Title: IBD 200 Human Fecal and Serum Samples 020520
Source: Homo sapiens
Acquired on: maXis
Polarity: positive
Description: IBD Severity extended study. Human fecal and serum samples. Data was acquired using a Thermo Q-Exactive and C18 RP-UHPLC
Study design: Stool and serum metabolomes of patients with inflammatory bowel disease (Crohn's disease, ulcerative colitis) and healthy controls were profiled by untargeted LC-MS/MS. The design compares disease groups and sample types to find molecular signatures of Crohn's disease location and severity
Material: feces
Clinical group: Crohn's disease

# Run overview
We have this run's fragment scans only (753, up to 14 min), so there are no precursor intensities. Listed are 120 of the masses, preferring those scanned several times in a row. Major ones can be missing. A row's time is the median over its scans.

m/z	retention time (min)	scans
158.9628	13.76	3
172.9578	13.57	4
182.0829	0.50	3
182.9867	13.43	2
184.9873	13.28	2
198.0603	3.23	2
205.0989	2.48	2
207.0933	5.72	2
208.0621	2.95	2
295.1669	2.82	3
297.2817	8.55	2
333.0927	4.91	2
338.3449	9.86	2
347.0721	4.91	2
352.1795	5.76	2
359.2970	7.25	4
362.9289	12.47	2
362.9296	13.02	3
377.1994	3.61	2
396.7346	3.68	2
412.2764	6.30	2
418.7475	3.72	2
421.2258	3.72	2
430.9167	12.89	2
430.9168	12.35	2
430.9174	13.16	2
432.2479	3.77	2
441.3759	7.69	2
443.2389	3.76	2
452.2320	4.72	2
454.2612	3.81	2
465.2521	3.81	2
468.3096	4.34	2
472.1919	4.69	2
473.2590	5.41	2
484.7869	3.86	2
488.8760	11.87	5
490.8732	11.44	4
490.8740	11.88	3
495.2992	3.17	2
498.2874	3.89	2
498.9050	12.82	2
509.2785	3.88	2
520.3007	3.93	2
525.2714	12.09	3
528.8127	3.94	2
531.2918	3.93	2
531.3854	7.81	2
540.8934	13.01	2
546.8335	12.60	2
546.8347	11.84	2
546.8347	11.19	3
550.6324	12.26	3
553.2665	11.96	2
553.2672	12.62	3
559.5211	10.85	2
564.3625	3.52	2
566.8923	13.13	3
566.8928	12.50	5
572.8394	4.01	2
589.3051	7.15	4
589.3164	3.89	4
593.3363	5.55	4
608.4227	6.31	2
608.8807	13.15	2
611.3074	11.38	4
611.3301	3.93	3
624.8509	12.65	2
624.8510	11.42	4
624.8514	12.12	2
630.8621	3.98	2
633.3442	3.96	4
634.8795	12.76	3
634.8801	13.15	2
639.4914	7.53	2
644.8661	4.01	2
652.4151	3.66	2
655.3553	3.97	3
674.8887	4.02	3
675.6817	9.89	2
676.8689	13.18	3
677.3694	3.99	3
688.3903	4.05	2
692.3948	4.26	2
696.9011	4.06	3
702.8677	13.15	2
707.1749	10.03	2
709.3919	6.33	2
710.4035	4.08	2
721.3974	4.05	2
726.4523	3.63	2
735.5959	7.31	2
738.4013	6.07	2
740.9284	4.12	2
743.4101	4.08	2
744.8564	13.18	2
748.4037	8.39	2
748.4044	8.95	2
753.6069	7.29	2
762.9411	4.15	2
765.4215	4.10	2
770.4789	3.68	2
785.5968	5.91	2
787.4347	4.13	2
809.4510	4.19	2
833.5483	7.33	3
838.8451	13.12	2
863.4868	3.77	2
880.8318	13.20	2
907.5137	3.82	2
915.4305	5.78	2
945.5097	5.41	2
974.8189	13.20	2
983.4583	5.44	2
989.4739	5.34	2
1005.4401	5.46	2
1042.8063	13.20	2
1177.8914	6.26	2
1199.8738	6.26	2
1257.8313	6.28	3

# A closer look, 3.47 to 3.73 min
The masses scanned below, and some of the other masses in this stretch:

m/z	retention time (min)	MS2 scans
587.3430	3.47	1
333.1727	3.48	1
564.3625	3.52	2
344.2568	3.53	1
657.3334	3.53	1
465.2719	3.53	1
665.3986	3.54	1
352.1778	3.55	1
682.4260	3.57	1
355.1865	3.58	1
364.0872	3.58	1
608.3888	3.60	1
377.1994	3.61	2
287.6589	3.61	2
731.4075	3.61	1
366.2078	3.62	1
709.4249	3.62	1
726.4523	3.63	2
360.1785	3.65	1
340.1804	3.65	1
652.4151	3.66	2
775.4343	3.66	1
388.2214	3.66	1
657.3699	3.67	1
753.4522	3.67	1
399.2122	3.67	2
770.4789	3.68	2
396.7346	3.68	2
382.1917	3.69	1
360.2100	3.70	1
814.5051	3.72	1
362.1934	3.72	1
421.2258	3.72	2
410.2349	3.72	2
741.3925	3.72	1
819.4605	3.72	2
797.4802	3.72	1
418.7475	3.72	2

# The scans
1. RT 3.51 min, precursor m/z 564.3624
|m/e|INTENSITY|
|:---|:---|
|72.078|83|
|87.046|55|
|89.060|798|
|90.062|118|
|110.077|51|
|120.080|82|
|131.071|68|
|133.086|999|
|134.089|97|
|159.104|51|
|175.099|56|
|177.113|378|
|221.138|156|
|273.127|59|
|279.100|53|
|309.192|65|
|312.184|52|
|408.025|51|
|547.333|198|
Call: Ion formula C24H54NO13+; adduct and structure open. Estimated probability 1.00. Likely class: Organooxygen compounds.
Fragment ions:
  89.060 = C4H9O2+
  131.071 = C6H11O3+
  133.086 = C6H13O3+
  177.113 = C8H17O4+
  221.138 = C10H21O5+
  273.127 = C20H17O+
  309.192 = C14H29O7+
  547.333 = C24H51O13+

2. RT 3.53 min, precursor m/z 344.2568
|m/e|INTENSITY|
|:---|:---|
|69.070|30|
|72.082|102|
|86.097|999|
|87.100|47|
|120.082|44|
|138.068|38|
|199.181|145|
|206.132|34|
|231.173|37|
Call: Likely formula C17H33N3O4 ([M+H]+, ion C17H34N3O4+). Estimated probability 0.95.
Ranked candidates for C17H33N3O4 [M+H]+:
  Ile-Ile-Val, CCC(C)C(N)C(=O)NC(C(=O)NC(C(=O)O)C(C)C)C(C)CC (0.08)
  Leu-Ile-Val, CCC(C)C(NC(=O)C(N)CC(C)C)C(=O)NC(C(=O)O)C(C)C (0.07)
  Ile-Leu-Val, CCC(C)C(N)C(=O)NC(CC(C)C)C(=O)NC(C(=O)O)C(C)C (0.06)
  Leu-Leu-Val, CC(C)CC(N)C(=O)NC(CC(C)C)C(=O)NC(C(=O)O)C(C)C (0.04)
  other (0.75)
Fragment ions:
  86.097 = C5H12N+
  120.082 = C8H10N+
  199.181 = C11H23N2O+

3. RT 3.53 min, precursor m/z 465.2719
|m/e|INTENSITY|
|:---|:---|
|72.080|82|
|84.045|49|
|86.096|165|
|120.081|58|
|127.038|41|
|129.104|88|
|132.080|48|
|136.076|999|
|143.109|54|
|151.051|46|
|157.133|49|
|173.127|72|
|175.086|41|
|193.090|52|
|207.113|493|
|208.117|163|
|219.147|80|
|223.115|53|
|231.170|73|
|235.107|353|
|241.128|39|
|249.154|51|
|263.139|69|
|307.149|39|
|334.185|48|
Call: Likely formula C23H36N4O6 ([M+H]+, ion C23H37N4O6+). Estimated probability 0.80.
Fragment ions:
  84.045 = C4H6NO+
  86.096 = C5H12N+
  120.081 = C8H10N+
  129.104 = C6H13N2O+
  136.076 = C8H10NO+
  151.051 = C7H7N2O2+
  157.133 = C8H17N2O+
  175.086 = C10H11N2O+
  207.113 = C11H15N2O2+
  219.147 = C8H19N4O3+
  231.170 = C11H23N2O3+
  235.107 = C12H15N2O3+
  263.139 = C14H19N2O3+

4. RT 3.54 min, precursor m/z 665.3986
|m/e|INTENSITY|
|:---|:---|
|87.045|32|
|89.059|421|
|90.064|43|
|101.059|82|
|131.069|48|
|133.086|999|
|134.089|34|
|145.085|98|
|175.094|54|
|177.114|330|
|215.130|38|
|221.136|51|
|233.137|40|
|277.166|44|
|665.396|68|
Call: Best ion formula, uncertain: C29H61O16+. Estimated probability 0.56.
Ranked candidates for C29H60O16 [M+H]+:
  OCCOCCOCCOCCOCCOCCOCCOCC(O)COCCOCCOCCOCCOCCOCCO (in silico) (0.05)
  OCCOCCOCCOCCOCCOCCOCCOCCOCCOCCOCCOCCOCCOCC(O)CO (in silico) (0.03)
  OCCOCCOCCOCCOCCOCCOCCOCOCCOCCOCCOCCOCCOCCOCCO (in silico) (0.03)
  other (0.89)
Fragment ions:
  89.059 = C4H9O2+
  101.059 = C5H9O2+
  131.069 = C6H11O3+
  133.086 = C6H13O3+
  233.137 = C11H21O5+
  277.166 = C13H25O6+
  665.396 = precursor

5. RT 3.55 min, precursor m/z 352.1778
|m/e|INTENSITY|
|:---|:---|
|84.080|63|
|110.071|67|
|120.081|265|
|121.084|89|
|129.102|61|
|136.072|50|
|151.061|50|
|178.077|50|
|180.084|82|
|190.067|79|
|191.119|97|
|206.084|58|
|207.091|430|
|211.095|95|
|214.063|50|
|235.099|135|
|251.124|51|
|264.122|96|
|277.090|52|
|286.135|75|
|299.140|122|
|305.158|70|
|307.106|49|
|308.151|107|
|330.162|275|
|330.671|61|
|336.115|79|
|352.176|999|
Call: Small ions: 120.081 C8H10N+, 84.080 C5H10N+.

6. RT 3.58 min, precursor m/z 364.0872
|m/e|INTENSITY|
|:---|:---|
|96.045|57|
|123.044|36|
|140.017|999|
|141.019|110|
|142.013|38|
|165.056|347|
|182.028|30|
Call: Likely formula C17H17NO6S ([M+H]+, ion C17H18NO6S+). Estimated probability 0.94.
Fragment ions:
  96.045 = C5H6NO+
  140.017 = C6H6NOS+
  165.056 = C9H9O3+

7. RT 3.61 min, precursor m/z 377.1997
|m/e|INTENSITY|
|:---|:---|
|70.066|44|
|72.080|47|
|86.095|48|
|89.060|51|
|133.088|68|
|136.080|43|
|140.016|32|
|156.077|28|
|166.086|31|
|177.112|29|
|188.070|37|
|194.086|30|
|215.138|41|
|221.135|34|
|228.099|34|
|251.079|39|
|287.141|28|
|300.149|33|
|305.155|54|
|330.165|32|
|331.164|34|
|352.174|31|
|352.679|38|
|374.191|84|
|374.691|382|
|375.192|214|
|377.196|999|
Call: Small ions: 89.060 C4H9O2+, 72.080 C4H10N+, 70.066 C4H8N+.

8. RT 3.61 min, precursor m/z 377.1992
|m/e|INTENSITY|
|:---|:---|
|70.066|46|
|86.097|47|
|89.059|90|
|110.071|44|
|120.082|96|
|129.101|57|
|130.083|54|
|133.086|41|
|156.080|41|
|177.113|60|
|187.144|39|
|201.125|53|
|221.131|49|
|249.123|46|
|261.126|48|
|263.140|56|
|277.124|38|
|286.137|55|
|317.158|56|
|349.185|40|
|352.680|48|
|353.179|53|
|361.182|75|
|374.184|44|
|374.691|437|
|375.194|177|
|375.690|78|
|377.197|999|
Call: Small ions: 120.082 C8H10N+, 110.071 C5H8N3+, 89.059 C4H9O2+, 86.097 C5H12N+, 70.066 C4H8N+.

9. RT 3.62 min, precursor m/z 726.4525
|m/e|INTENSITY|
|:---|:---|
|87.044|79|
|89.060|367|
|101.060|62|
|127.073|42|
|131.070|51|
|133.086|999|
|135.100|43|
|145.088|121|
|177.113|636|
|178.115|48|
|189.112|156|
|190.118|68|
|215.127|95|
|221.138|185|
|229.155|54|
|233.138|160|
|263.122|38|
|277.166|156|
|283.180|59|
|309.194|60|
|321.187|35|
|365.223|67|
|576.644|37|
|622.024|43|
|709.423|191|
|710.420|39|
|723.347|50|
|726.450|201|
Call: Likely formula C31H64O17 ([M+NH4]+, ion C31H68NO17+). Estimated probability 0.77.
Ranked candidates for C31H64O17 [M+NH4]+:
  OCCOCCOCCOCCOCCOCCOCCOCC(O)COCCOCCOCCOCCOCCOCCOCCO (in silico) (0.10)
  other (0.90)
Fragment ions:
  87.044 = C4H7O2+
  89.060 = C4H9O2+
  101.060 = C5H9O2+
  131.070 = C6H11O3+
  133.086 = C6H13O3+
  177.113 = C8H17O4+
  189.112 = C9H17O4+
  215.127 = C11H19O4+
  221.138 = C10H21O5+
  233.138 = C11H21O5+
  277.166 = C13H25O6+
  709.423 = C31H65O17+
  726.450 = precursor

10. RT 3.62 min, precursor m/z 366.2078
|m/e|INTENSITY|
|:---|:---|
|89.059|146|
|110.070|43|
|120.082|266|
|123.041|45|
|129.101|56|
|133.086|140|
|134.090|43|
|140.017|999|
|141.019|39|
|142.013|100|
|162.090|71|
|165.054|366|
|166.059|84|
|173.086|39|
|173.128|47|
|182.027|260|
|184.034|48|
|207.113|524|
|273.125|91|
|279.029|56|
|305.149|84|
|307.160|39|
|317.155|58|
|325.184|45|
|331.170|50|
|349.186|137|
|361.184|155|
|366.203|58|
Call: Small ions: 142.013 C5H4NO4+, 120.082 C8H10N+, 89.059 C4H9O2+.

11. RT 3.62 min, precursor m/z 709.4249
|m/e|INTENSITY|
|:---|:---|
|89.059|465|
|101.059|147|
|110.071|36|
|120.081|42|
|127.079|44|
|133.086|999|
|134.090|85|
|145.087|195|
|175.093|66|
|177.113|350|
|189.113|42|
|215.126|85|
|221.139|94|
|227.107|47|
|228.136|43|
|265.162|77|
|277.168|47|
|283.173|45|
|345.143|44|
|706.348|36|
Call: Comes out with scan 9, and the two masses fit one molecule, C31H64O17, as [M+NH4]+ there and [M+H]+ here. That would make the ion C31H65O17+.
Fragment ions:
  89.059 = C4H9O2+
  133.086 = C6H13O3+
  145.087 = C7H13O3+
  177.113 = C8H17O4+
  189.113 = C9H17O4+
  221.139 = C10H21O5+
  227.107 = C15H15O2+

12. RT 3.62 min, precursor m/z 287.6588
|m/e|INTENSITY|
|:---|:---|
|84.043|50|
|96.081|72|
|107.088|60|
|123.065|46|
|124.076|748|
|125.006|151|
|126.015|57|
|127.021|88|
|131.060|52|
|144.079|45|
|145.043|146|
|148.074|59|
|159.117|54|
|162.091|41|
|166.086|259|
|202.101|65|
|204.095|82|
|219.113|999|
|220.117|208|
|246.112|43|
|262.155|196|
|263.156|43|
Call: Unassigned.

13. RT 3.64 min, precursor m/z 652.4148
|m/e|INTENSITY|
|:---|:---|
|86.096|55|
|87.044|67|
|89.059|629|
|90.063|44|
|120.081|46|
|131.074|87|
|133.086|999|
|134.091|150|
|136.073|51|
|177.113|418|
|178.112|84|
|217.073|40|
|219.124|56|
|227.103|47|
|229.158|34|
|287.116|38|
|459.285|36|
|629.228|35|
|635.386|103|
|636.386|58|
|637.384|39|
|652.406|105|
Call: Ion formula C28H62NO15+; adduct and structure open. Estimated probability 1.00.
Fragment ions:
  87.044 = C4H7O2+
  89.059 = C4H9O2+
  133.086 = C6H13O3+
  177.113 = C8H17O4+
  219.124 = C10H19O5+
  635.386 = C28H59O15+
  636.386 = C27H58NO15+
  652.406 = precursor

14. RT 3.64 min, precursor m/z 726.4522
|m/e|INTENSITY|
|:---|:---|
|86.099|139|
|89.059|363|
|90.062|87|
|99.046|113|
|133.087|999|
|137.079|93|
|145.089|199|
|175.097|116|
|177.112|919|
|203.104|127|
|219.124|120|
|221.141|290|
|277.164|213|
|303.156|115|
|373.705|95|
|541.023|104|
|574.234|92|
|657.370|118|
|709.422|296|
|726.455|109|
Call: Best ion formula, uncertain: C31H68NO17+. Another ion of the same compound would help confirm this. Estimated probability 0.75.
Fragment ions:
  89.059 = C4H9O2+
  133.087 = C6H13O3+
  175.097 = C8H15O4+
  177.112 = C8H17O4+
  219.124 = C10H19O5+
  221.141 = C13H19NO2+•
  277.164 = C13H25O6+
  709.422 = C31H65O17+
  726.455 = precursor

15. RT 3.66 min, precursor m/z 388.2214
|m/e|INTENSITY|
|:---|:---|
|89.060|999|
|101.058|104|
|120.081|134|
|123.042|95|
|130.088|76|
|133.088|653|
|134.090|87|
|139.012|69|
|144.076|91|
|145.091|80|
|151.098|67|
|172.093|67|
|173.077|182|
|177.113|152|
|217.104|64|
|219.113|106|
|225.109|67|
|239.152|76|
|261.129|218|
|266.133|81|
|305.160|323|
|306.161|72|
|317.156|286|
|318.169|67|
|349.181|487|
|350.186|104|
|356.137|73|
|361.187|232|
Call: Small ions: 144.076 C5H10N3O2+, 120.081 C8H10N+, 89.060 C4H9O2+.

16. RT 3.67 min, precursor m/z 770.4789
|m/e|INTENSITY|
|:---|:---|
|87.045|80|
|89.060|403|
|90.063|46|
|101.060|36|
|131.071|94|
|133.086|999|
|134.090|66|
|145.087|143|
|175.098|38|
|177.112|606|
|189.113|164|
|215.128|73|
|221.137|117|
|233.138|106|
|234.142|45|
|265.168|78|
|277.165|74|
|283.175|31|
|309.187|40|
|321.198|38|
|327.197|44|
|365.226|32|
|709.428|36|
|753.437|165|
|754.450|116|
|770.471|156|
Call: Best ion formula, uncertain: C33H72NO18+. Estimated probability 0.65.
Fragment ions:
  87.045 = C4H7O2+
  89.060 = C4H9O2+
  131.071 = C6H11O3+
  133.086 = C6H13O3+
  145.087 = C7H13O3+
  177.112 = C8H17O4+
  189.113 = C9H17O4+
  215.128 = C11H19O4+
  233.138 = C11H21O5+
  277.165 = C13H25O6+
  327.197 = C21H27O3+
  754.450 = C32H68NO18+
  770.471 = precursor

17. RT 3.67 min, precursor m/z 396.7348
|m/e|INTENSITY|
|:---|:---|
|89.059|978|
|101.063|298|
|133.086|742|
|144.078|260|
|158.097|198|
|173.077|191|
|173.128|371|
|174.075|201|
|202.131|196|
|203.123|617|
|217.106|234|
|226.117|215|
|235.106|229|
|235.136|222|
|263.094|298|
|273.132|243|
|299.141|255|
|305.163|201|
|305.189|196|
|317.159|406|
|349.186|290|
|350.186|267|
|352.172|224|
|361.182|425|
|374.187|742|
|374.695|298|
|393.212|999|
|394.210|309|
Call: Small ions: 158.097 C11H12N+, 89.059 C4H9O2+.

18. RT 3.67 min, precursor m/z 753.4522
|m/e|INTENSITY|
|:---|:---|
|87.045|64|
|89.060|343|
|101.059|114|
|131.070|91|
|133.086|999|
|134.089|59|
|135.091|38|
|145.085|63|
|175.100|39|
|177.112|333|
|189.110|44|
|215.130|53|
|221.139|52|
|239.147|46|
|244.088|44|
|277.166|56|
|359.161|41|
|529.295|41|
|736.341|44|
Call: Best ion formula, uncertain: C33H69O18+. Estimated probability 0.58.
Fragment ions:
  87.045 = C4H7O2+
  89.060 = C4H9O2+
  101.059 = C5H9O2+
  131.070 = C6H11O3+
  133.086 = C6H13O3+
  145.085 = C7H13O3+
  177.112 = C8H17O4+
  221.139 = C10H21O5+
  277.166 = C13H25O6+

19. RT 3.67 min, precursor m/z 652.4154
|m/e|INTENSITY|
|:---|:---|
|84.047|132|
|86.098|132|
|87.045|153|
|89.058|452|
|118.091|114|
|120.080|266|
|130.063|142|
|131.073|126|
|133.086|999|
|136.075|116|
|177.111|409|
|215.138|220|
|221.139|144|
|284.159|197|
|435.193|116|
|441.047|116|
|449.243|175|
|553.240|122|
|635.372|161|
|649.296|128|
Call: Best ion formula, uncertain: C28H62NO15+. Estimated probability 0.80. Likely class: Organooxygen compounds.
Fragment ions:
  87.045 = C4H7O2+
  133.086 = C6H13O3+
  177.111 = C8H17O4+
  221.139 = C10H21O5+
  284.159 = C22H20+•

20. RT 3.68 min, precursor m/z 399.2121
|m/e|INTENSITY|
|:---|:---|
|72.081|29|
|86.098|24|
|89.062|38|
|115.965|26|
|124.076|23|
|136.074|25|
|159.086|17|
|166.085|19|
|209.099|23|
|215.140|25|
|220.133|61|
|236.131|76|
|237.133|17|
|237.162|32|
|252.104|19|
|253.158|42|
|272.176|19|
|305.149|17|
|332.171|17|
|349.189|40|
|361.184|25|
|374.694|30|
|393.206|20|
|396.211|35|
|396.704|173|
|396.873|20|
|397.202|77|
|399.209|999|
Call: Small ions: 86.098 C5H12N+, 72.081 C4H10N+.

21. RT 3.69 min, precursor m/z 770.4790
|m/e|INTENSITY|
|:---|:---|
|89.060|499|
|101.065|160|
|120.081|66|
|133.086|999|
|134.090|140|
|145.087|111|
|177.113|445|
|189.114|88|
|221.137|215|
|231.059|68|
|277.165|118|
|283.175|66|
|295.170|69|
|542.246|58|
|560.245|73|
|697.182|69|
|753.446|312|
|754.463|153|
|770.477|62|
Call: Best ion formula, uncertain: C33H72NO18+. Estimated probability 0.58.
Fragment ions:
  89.060 = C4H9O2+
  133.086 = C6H13O3+
  145.087 = C7H13O3+
  177.113 = C8H17O4+
  277.165 = C13H25O6+
  283.175 = C12H27O7+
  295.170 = C20H23O2+
  753.446 = C33H69O18+
  770.477 = precursor

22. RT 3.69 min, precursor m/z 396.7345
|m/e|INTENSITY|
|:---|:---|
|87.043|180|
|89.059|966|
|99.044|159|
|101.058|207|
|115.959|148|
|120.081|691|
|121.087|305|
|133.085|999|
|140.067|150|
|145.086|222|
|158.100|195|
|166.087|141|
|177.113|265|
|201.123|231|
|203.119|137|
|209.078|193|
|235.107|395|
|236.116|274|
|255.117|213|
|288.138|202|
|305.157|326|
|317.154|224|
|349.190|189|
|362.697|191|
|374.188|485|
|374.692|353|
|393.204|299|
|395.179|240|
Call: Small ions: 120.081 C8H10N+, 89.059 C4H9O2+, 87.043 C4H7O2+.

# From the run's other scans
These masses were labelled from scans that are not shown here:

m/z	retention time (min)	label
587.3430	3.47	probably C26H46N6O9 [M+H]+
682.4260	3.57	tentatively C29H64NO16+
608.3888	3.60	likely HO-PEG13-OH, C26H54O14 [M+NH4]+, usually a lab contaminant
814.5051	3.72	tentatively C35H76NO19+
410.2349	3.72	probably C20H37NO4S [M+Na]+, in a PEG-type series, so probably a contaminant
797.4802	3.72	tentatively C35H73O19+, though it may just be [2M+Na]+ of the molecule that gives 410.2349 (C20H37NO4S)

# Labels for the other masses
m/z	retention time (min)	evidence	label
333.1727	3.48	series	probably an ethoxylated polymer, in a series 44.026 Da apart in neutral mass
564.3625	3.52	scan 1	C24H54NO13+
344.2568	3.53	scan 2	probably C17H33N3O4 [M+H]+
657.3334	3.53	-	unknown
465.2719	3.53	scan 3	probably C23H36N4O6 [M+H]+
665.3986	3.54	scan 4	tentatively C29H61O16+
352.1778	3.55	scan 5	unknown
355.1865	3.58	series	probably an ethoxylated polymer, in a series 44.026 Da apart in neutral mass
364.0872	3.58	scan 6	probably C17H17NO6S [M+H]+
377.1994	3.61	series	probably an ethoxylated polymer, in a series 44.026 Da apart in neutral mass
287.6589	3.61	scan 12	unknown
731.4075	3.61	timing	probably [M+Na]+ of the molecule that gives 709.4249 (C31H64O17)
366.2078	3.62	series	probably an ethoxylated polymer, in a series 44.026 Da apart in neutral mass
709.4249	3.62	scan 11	probably C31H64O17 [M+H]+
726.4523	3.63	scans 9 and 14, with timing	probably [M+NH4]+ of the molecule that gives 709.4249 (C31H64O17)
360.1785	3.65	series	probably an ethoxylated polymer, in a series 44.026 Da apart in neutral mass
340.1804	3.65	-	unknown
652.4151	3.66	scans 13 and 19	C28H62NO15+
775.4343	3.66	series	probably an ethoxylated polymer, in a series 44.026 Da apart in neutral mass
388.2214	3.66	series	probably an ethoxylated polymer, in a series 44.026 Da apart in neutral mass
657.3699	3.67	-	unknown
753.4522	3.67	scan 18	tentatively C33H69O18+
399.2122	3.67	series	probably an ethoxylated polymer, in a series 44.026 Da apart in neutral mass
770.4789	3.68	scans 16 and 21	tentatively C33H72NO18+
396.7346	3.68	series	probably an ethoxylated polymer, in a series 44.026 Da apart in neutral mass
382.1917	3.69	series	probably an ethoxylated polymer, in a series 44.026 Da apart in neutral mass
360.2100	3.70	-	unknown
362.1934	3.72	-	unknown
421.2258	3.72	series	probably an ethoxylated polymer, in a series 44.026 Da apart in neutral mass
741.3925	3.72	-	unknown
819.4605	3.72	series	probably an ethoxylated polymer, in a series 44.026 Da apart in neutral mass
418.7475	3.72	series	probably an ethoxylated polymer, in a series 44.026 Da apart in neutral mass

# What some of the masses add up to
- At 3.62 min, 3 masses probably come from one molecule, C31H64O17: 709.4249 [M+H]+, 731.4075 [M+Na]+ and 726.4523 [M+NH4]+.